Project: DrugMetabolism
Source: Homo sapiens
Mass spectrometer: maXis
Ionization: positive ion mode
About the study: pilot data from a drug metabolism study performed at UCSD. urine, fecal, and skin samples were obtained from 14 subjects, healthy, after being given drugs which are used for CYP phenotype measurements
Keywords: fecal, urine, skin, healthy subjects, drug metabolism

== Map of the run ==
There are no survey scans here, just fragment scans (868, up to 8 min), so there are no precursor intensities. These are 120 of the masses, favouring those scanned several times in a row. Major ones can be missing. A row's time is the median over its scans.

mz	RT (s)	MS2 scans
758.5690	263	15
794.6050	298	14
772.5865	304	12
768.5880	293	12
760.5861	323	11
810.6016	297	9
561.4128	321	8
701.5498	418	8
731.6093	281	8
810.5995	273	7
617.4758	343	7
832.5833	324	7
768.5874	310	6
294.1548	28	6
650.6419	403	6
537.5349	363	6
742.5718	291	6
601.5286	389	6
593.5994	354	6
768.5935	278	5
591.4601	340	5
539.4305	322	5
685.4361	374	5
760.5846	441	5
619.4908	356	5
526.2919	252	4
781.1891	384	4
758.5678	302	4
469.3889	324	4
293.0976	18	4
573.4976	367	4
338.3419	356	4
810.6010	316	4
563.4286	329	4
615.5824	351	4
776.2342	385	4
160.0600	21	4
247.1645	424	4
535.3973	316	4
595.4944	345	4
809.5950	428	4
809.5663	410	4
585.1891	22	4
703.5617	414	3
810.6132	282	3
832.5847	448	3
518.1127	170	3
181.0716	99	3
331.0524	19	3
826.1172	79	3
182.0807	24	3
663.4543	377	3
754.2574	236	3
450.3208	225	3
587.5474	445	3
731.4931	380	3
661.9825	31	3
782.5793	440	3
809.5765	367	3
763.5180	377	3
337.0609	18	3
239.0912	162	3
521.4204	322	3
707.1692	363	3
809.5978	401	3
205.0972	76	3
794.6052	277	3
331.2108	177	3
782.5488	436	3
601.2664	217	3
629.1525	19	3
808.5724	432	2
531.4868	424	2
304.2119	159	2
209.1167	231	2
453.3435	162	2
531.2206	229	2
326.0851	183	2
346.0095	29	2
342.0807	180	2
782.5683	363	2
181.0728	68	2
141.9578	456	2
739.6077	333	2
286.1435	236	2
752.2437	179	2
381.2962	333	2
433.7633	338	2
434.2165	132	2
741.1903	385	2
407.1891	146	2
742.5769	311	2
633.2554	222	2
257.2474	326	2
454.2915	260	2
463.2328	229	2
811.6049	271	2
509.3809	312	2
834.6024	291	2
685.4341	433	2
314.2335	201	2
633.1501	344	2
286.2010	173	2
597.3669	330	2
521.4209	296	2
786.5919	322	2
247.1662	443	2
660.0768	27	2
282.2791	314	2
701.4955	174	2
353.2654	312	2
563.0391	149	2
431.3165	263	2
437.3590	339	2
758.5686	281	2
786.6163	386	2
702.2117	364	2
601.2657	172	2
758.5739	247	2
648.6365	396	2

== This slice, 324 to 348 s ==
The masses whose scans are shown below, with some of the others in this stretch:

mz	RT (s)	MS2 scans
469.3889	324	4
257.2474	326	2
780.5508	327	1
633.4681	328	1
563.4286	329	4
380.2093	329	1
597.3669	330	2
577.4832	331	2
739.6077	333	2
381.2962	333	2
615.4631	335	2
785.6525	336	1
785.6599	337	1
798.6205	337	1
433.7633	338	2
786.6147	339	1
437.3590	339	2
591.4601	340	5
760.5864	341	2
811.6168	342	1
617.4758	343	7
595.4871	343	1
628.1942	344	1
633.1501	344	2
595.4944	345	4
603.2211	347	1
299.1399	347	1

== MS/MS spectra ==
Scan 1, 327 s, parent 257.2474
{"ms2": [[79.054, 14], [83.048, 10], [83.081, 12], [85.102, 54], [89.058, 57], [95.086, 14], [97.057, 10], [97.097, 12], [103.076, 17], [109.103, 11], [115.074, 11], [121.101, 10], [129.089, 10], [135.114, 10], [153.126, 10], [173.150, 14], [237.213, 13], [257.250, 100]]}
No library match. No formula scored well. Fragments with one fitting formula: 85.102 C6H13+.

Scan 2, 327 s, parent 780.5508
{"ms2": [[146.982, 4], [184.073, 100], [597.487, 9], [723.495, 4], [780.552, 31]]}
Tentative composition C42H80NNaO8P+. Likely class: Glycerophospholipids.
Peaks:
723.495 C39H73NaO8P+ (loss of C3H7N)

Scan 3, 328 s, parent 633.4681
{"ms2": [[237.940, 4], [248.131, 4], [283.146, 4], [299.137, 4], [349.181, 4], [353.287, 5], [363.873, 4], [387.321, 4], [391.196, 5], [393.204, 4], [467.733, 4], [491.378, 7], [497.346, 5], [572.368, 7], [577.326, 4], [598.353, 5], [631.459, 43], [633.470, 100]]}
Tentative composition C36H66NaO7+. This scan alone may not settle the call.

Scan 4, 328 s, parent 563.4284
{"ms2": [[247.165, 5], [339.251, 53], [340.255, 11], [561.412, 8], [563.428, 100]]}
Tentative composition C32H60NaO6+.
Peaks:
247.165 C14H24NaO2+
563.428 C32H60NaO6+ precursor

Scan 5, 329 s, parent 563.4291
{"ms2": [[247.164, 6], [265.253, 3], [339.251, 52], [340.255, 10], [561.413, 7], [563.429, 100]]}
Tentative composition C32H60NaO6+.
Peaks:
247.164 C14H24NaO2+
265.253 C18H33O+
563.429 C32H60NaO6+ precursor

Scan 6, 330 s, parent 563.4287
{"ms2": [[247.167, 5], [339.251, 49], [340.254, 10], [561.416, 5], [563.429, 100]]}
Tentative composition C32H60NaO6+.

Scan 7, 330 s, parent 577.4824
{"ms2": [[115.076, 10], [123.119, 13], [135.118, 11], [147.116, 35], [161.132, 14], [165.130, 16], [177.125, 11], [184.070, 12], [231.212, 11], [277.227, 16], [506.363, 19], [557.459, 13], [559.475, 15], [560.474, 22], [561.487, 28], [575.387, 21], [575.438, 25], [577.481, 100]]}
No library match. No formula scored well. Fragments with one fitting formula: 161.132 C12H17+, 135.118 C10H15+.

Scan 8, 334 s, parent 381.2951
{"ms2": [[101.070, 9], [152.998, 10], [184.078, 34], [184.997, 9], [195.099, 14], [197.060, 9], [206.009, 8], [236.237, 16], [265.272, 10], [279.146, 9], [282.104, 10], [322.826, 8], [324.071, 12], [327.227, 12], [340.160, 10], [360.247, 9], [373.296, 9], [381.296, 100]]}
Ion formula C21H42NaO4+; adduct and structure open. Another ion of the same compound would help confirm this.

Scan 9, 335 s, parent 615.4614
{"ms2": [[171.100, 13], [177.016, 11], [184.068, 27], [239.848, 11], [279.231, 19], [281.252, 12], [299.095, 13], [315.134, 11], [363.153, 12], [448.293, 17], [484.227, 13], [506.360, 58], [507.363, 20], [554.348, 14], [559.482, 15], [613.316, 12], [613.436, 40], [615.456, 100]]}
Tentative composition C38H63O6+. This scan alone may not settle the call.

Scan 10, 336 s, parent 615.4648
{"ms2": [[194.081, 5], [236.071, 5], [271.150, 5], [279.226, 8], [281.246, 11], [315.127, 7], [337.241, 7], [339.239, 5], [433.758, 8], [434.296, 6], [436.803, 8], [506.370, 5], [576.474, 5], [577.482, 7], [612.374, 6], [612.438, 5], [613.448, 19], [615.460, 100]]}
Tentative composition C38H63O6+. This scan alone may not settle the call.

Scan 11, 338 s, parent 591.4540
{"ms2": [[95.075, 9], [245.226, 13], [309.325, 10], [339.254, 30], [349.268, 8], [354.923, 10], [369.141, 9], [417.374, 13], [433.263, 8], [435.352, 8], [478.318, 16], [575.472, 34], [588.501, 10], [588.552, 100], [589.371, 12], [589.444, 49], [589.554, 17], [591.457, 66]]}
Tentative composition C34H64NaO6+. Another ion of the same compound would help confirm this.

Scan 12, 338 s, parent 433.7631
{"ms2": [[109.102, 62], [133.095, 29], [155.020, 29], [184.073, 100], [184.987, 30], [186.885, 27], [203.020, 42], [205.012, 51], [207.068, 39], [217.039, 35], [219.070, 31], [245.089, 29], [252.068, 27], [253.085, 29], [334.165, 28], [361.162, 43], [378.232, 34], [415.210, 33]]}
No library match. No formula scored well. Fragments with one fitting formula: 133.095 C5H13N2O2+, 109.102 C8H13+.

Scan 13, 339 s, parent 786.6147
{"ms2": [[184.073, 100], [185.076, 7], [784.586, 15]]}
Tentative composition C43H85N3O7P+. This scan alone may not settle the call.

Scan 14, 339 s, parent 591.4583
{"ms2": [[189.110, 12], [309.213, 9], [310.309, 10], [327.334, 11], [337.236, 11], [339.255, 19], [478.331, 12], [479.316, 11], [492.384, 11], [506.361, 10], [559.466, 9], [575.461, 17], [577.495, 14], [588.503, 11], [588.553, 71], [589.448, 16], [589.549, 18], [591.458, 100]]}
Tentative composition C36H63O6+. This scan alone may not settle the call.

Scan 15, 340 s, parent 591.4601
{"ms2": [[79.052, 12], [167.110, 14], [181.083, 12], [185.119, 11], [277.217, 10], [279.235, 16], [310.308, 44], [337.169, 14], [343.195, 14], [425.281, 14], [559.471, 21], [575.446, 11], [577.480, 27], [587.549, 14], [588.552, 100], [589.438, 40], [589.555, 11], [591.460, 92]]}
Tentative composition C36H63O6+. This scan alone may not settle the call. Much of the strong signal is not assigned to this ion.

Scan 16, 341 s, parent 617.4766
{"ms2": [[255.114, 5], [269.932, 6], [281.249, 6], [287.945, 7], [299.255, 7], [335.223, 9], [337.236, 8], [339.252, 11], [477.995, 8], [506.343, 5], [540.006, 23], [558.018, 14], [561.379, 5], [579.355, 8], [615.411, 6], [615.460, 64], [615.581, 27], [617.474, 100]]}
Tentative composition C36H66NaO6+. This scan alone may not settle the call.

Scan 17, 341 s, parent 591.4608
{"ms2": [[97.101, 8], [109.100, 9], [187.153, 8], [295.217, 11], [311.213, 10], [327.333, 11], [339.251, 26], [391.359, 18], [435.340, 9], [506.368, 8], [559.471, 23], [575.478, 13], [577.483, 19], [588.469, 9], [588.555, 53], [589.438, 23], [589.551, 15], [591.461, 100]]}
Tentative composition C36H63O6+. This scan alone may not settle the call.

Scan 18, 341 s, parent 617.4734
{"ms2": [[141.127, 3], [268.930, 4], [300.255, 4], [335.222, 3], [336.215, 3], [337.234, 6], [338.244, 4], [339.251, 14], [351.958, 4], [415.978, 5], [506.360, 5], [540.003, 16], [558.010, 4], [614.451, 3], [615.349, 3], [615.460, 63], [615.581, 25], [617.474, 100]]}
Tentative composition C36H66NaO6+. This scan alone may not settle the call.

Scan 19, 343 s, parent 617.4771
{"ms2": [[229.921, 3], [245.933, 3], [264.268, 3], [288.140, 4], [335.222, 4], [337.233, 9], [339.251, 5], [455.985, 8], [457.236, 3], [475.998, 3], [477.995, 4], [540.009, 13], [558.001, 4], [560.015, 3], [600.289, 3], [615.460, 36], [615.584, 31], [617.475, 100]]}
Tentative composition C36H66NaO6+. This scan alone may not settle the call.

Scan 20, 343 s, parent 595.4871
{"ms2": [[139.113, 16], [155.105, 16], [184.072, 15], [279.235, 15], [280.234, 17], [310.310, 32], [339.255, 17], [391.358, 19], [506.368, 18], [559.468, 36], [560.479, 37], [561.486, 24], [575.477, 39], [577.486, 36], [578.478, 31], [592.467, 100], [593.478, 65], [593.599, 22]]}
Tentative composition C36H67O6+. This scan alone may not settle the call.

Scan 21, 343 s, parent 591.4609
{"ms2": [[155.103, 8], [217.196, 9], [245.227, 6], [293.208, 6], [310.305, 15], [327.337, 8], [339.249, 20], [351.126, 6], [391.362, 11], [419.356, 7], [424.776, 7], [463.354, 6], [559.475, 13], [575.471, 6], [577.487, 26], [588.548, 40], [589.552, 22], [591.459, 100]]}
Tentative composition C36H63O6+. This scan alone may not settle the call.

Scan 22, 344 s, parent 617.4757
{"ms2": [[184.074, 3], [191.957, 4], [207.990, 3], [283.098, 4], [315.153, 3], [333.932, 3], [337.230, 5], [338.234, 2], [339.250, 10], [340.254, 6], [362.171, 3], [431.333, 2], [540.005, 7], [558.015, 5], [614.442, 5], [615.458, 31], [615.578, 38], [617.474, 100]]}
Tentative composition C36H66NaO6+. This scan alone may not settle the call.

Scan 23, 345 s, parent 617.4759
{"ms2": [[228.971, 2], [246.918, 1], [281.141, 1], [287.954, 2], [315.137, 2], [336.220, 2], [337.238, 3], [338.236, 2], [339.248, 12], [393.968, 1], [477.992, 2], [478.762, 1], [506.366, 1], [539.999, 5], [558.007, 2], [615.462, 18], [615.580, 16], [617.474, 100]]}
Tentative composition C36H66NaO6+. This scan alone may not settle the call.

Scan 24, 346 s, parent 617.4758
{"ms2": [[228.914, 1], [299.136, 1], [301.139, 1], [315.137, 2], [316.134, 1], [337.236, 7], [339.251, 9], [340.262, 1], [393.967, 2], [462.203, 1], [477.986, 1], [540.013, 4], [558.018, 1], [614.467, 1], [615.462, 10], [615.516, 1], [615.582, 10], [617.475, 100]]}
Tentative composition C36H66NaO6+. This scan alone may not settle the call.

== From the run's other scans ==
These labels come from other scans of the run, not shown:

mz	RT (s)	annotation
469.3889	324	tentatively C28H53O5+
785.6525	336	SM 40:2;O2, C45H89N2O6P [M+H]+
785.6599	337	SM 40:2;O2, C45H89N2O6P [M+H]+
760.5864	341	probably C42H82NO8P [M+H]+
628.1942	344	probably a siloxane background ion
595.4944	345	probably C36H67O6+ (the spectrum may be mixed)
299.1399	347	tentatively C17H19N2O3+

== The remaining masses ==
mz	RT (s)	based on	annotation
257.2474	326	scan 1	not assigned
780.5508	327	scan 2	tentatively C42H80NNaO8P+
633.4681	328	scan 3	tentatively C36H66NaO7+
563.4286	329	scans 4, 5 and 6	tentatively C32H60NaO6+
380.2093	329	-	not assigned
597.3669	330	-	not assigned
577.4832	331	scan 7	not assigned
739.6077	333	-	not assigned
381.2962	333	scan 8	probably C21H42NaO4+
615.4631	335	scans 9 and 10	tentatively C38H63O6+
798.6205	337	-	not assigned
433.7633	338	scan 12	not assigned
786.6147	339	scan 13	tentatively C43H85N3O7P+
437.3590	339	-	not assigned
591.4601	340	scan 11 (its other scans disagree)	tentatively C34H64NaO6+
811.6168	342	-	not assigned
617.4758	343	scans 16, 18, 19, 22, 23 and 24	tentatively C36H66NaO6+
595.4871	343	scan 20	tentatively C36H67O6+
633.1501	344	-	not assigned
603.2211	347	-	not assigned